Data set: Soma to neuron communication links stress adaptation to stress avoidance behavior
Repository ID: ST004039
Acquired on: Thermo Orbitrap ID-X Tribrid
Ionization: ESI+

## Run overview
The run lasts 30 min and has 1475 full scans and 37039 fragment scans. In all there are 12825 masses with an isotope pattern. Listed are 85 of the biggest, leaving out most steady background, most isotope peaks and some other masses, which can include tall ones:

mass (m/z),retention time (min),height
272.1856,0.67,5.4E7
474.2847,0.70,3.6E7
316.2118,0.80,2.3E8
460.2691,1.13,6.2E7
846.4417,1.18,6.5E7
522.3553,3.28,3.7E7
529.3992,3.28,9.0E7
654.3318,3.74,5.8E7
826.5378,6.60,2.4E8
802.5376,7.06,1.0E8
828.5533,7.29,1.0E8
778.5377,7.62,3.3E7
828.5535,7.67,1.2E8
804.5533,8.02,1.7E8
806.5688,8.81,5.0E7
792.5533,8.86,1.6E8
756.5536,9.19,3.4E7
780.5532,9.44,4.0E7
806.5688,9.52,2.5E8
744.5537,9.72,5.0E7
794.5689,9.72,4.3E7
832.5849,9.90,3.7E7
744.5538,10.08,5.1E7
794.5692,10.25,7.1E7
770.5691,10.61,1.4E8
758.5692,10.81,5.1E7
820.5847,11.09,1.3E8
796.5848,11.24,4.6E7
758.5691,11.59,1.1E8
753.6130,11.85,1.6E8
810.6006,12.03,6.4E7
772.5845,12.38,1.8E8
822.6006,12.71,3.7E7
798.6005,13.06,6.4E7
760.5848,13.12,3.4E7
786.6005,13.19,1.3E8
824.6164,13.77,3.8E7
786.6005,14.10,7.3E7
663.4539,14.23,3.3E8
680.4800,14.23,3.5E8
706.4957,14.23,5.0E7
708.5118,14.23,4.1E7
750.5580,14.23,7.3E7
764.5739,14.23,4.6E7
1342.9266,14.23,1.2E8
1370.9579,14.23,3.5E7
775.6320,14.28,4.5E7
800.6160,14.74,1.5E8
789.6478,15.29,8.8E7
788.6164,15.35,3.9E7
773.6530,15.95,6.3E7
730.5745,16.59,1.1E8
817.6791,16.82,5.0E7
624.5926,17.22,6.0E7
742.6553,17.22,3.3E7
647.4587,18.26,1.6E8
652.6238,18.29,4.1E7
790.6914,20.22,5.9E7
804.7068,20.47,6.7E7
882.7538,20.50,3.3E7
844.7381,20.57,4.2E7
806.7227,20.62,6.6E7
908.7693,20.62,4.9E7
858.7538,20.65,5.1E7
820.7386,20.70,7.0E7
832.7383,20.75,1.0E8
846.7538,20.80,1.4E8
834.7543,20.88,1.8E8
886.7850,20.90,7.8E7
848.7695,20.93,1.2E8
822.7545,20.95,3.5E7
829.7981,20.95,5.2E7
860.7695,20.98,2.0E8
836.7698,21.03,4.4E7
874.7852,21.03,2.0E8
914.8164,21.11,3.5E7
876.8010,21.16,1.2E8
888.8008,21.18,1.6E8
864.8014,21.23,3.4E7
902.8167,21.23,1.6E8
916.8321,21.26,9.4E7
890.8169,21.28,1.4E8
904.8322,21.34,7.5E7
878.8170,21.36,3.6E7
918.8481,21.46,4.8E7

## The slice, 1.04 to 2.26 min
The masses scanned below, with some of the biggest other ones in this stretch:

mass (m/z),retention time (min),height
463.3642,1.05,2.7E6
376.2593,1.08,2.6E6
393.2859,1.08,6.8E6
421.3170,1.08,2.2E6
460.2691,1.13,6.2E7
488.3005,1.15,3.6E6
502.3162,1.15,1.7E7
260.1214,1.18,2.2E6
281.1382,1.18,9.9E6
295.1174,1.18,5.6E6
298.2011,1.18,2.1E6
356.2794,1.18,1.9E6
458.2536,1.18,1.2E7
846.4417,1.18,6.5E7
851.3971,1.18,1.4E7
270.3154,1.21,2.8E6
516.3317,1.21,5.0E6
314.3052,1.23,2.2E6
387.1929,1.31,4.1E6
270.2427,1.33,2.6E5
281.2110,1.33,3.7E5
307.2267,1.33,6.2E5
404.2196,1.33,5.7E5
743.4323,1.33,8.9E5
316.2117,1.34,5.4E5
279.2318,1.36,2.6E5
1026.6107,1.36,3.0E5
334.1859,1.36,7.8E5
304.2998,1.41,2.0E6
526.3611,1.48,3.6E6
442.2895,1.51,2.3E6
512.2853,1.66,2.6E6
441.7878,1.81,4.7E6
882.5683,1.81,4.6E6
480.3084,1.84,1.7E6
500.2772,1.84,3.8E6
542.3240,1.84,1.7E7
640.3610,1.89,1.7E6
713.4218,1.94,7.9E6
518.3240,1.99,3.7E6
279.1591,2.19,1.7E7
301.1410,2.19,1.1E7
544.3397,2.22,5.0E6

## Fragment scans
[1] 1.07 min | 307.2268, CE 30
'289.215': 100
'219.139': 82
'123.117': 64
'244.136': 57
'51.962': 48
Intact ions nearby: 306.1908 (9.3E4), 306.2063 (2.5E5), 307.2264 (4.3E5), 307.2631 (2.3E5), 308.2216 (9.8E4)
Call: Ion C19H31O3+, likely [M+H]+ of C19H30O3; structure open.
Structure candidates for C19H30O3 [M+H]+, most likely first:
- 32% Oxandrolone, CC12COC(=O)CC1CCC1C2CCC2(C)C1CCC2(C)O
- 8% CC1(O)CCCC2(C)C1CCC13CC(CCC12)C(C(=O)O)C3
- 60% something else
Peaks:
- m/z 289.215 C19H29O2+ (H2O lost)
- m/z 219.139 C14H19O2+ (C5H12O lost)
- m/z 123.117 C9H15+

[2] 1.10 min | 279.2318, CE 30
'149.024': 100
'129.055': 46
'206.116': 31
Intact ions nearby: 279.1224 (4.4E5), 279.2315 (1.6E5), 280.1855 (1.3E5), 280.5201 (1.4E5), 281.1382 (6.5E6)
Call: Tentative composition C18H31O2+. This ion alone may not settle the call. Some main peaks are unassigned, so the spectrum may be mixed. The spectrum may be mixed.

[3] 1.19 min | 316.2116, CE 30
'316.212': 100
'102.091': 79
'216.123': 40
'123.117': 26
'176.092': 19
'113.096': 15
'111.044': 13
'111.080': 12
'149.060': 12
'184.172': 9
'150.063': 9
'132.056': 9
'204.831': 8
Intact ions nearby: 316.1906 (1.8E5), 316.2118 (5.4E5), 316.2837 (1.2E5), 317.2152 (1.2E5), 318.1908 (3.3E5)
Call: [M+H]+ of C16H29NO5; a weak lead is COC(=O)CCC(=O)OCCN1C(C)(C)CC(O)CC1(C)C or something close to it.
Structure candidates for C16H29NO5 [M+H]+, most likely first:
- 33% COC(=O)CCC(=O)OCCN1C(C)(C)CC(O)CC1(C)C
- 13% C=C(CC(=O)OC)OOCCN1C(C)(C)CC(O)CC1(C)C
- 4% CC1(C)CC(O)CC(C)(C)N1CCOC(=O)CCCC(=O)O (in silico)
- 50% something else
Peaks:
- m/z 316.212 C16H30NO5+ (precursor)
- m/z 216.123 C10H18NO4+
- m/z 176.092 C7H14NO4+
- m/z 149.060 C9H9O2+
- m/z 132.056 C9H8O+•
- m/z 123.117 C9H15+
- m/z 113.096 C7H13O+
- m/z 111.080 C7H11O+
- m/z 111.044 C6H7O2+
- m/z 102.091 C5H12NO+

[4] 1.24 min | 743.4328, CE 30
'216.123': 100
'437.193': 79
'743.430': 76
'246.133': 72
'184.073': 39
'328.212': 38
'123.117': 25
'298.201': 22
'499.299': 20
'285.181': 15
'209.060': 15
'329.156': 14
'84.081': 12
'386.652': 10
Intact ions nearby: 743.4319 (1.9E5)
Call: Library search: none. No formula scored well. Low-mass fragments fit 123.117 C9H15+, 84.081 C5H10N+.

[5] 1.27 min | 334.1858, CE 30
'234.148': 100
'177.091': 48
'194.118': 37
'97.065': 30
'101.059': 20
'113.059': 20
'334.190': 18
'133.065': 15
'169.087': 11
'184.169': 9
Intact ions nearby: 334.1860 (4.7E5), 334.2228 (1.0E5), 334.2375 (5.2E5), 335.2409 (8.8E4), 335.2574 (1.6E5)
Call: The ion is C15H28NO7+. A better scan would help confirm this. The spectrum may be mixed.
Peaks:
- m/z 234.148 C14H20NO2+
- m/z 184.169 C11H22NO+
- m/z 177.091 C11H13O2+
- m/z 169.087 C9H13O3+
- m/z 133.065 C9H9O+
- m/z 113.059 C6H9O2+
- m/z 101.059 C5H9O2+
- m/z 97.065 C6H9O+

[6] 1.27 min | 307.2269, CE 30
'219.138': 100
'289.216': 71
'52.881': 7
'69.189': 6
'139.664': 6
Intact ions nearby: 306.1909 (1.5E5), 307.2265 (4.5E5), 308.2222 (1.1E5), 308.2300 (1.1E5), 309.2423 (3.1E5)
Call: Ion C19H31O3+, likely [M+H]+ of C19H30O3; structure open.
Peaks:
- m/z 289.216 C19H29O2+ (H2O lost)
- m/z 219.138 C14H19O2+ (C5H12O lost)

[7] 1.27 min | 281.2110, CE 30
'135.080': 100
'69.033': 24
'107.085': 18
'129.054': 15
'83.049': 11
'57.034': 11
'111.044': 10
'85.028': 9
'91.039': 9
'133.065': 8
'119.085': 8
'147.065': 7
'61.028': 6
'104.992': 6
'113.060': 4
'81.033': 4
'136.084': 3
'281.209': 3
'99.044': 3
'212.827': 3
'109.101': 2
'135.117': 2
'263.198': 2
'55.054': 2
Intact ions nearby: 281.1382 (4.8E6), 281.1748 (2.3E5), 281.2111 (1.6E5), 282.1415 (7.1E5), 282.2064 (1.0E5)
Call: Tentative composition C17H29O3+. The spectrum may be mixed.
Peaks:
- m/z 281.209 C17H29O3+ (precursor)
- m/z 135.080 C9H11O+
- m/z 133.065 C9H9O+
- m/z 129.054 C6H9O3+
- m/z 119.085 C9H11+
- m/z 111.044 C6H7O2+
- m/z 107.085 C8H11+
- m/z 91.039 C3H7O3+
- m/z 85.028 C4H5O2+
- m/z 83.049 C5H7O+
- m/z 69.033 C4H5O+
- m/z 61.028 C2H5O2+
- m/z 57.034 C3H5O+

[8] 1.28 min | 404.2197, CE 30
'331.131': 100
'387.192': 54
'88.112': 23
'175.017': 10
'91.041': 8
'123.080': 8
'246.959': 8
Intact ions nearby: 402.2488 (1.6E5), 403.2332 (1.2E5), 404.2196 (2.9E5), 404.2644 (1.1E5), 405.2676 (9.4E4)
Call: Reads as metal adduct ion.

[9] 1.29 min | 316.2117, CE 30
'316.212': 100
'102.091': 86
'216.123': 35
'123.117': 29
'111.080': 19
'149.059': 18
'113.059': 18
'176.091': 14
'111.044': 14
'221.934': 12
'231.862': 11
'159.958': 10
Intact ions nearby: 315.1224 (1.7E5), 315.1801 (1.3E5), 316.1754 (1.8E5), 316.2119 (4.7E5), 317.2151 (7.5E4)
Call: Tentatively COC(=O)CCC(=O)OCCN1C(C)(C)CC(O)CC1(C)C (C16H29NO5, [M+H]+).
Structure candidates for C16H29NO5 [M+H]+, most likely first:
- 63% COC(=O)CCC(=O)OCCN1C(C)(C)CC(O)CC1(C)C
- 37% something else
Peaks:
- m/z 316.212 C16H30NO5+ (precursor)
- m/z 216.123 C10H18NO4+
- m/z 176.091 C7H14NO4+
- m/z 149.059 C9H9O2+
- m/z 123.117 C9H15+
- m/z 113.059 C6H9O2+
- m/z 111.080 C7H11O+
- m/z 111.044 C6H7O2+
- m/z 102.091 C5H12NO+

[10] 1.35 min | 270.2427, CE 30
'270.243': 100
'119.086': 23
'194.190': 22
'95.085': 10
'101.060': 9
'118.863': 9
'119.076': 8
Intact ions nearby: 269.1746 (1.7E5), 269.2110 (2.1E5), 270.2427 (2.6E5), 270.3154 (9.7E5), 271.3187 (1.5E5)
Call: The ion is C16H32NO2+.
Structure candidates for C16H28O2 [M+NH4]+, most likely first:
- 10% Cioteronel, CCC(CCCCC1CCC2CC(=O)CC12)OC
- 90% something else
Peaks:
- m/z 270.243 C16H32NO2+ (precursor)
- m/z 194.190 C13H24N+ (C3H8O2 lost)
- m/z 119.086 C9H11+
- m/z 101.060 C5H9O2+
- m/z 95.085 C7H11+

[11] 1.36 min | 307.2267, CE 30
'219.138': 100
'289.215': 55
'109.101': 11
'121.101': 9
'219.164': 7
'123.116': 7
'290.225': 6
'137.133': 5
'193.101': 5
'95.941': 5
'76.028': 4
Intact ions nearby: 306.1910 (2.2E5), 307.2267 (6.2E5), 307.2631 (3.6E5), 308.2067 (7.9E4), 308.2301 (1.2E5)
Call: The ion is C19H31O3+.
Peaks:
- m/z 289.215 C19H29O2+ (H2O lost)
- m/z 219.138 C14H19O2+ (C5H12O lost)
- m/z 137.133 C10H17+
- m/z 123.116 C9H15+
- m/z 121.101 C9H13+
- m/z 109.101 C8H13+

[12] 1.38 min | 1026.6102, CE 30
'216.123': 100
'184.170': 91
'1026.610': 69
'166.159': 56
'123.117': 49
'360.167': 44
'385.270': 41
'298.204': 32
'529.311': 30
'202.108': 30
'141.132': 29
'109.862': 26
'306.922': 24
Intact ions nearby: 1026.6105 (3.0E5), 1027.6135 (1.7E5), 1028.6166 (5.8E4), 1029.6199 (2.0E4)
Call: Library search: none. No formula scored well. Low-mass fragments fit 166.159 C11H20N+, 123.117 C9H15+.

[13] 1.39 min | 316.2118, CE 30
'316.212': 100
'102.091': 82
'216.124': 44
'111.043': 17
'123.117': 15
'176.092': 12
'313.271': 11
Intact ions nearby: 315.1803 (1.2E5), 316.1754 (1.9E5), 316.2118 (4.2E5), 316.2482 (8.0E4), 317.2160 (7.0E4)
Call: Tentatively COC(=O)CCC(=O)OCCN1C(C)(C)CC(O)CC1(C)C (C16H29NO5, [M+H]+).
Structure candidates for C16H29NO5 [M+H]+, most likely first:
- 59% COC(=O)CCC(=O)OCCN1C(C)(C)CC(O)CC1(C)C
- 7% C=C(CC(=O)OC)OOCCN1C(C)(C)CC(O)CC1(C)C
- 5% COC(=O)CCC(=O)OCCN1C(C)(C)CCC(O)C1(C)C
- 29% something else
Peaks:
- m/z 316.212 C16H30NO5+ (precursor)
- m/z 216.124 C10H18NO4+
- m/z 176.092 C7H14NO4+
- m/z 123.117 C9H15+
- m/z 111.043 C6H7O2+
- m/z 102.091 C5H12NO+

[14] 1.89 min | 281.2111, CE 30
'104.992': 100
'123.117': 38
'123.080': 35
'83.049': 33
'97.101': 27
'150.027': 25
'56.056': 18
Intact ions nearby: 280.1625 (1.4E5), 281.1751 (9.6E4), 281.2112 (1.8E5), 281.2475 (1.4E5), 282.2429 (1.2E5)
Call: Tentative composition C17H29O3+. The call may need more than this one scan. The spectrum may be mixed.

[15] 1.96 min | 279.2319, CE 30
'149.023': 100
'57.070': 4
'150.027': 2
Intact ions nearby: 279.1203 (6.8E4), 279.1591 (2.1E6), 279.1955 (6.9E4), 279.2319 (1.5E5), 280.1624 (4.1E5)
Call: The ion is C18H31O2+. A better scan would help confirm this. Some main peaks are unassigned, so the spectrum may be mixed. The spectrum may be mixed.

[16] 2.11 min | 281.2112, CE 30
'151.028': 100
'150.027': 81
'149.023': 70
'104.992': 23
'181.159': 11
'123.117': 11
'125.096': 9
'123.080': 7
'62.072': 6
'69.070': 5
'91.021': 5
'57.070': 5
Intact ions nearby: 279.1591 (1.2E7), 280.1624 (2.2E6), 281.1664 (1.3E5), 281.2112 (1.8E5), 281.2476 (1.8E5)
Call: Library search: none. No formula scored well. Low-mass fragments fit 125.096 C8H13O+, 123.117 C9H15+, 123.080 C8H11O+, 69.070 C5H9+, 57.070 C4H9+. The spectrum may be mixed.

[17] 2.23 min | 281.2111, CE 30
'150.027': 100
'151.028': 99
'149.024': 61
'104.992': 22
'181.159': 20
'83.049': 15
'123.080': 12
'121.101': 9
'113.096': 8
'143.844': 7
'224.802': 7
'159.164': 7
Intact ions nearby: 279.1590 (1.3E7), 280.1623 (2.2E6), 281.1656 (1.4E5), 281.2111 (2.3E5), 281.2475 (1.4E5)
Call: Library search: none. No formula scored well. Low-mass fragments fit 123.080 C8H11O+, 121.101 C9H13+, 113.096 C7H13O+, 83.049 C5H7O+. The spectrum may be mixed.

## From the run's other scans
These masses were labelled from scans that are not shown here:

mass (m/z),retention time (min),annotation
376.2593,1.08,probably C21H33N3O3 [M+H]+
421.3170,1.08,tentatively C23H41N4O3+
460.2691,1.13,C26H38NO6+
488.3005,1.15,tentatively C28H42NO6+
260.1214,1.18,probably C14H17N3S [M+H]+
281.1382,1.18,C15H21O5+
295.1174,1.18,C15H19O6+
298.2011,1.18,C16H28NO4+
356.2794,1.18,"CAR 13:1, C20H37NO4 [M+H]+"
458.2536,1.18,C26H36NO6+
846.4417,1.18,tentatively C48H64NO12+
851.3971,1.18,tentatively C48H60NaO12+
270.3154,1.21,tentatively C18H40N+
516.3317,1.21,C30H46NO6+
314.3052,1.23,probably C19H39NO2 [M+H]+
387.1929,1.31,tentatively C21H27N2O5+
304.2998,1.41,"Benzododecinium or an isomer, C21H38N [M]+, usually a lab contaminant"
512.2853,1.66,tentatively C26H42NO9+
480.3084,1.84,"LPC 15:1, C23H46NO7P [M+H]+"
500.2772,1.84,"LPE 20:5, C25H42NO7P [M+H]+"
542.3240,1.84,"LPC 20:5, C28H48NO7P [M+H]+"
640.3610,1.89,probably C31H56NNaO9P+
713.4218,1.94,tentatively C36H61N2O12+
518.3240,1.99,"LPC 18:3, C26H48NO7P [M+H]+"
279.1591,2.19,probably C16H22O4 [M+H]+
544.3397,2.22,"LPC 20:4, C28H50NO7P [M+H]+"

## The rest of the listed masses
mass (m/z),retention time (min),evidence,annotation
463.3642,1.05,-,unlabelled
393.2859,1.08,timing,probably [M+NH4]+ of the molecule that gives 376.2593 (C21H33N3O3)
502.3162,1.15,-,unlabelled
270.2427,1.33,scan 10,C16H32NO2+
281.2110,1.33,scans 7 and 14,tentatively C17H29O3+ (the spectrum may be mixed)
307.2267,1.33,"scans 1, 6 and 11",probably C19H30O3 [M+H]+
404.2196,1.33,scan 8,probably a metal adduct ion
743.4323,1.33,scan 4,unlabelled
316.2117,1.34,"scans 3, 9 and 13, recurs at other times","tentatively COC(=O)CCC(=O)OCCN1C(C)(C)CC(O)CC1(C)C or an isomer, C16H29NO5 [M+H]+, usually a lab contaminant (perhaps background, or a peak's tail)"
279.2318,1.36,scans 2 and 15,tentatively C18H31O2+ (the spectrum may be mixed)
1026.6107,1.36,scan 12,unlabelled
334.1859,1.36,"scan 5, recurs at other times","probably C15H28NO7+ (the spectrum may be mixed) (perhaps background, or a peak's tail)"
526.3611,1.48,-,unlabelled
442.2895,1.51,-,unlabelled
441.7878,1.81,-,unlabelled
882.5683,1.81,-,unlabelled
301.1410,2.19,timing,probably [M+Na]+ of the molecule that gives 279.1591 (C16H22O4)

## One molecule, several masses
- At 1.08 min, 2 masses probably come from one molecule, C21H33N3O3: 376.2593 [M+H]+ and 393.2859 [M+NH4]+.
- At 2.19 min, 2 masses probably come from one molecule, C16H22O4: 279.1591 [M+H]+ and 301.1410 [M+Na]+.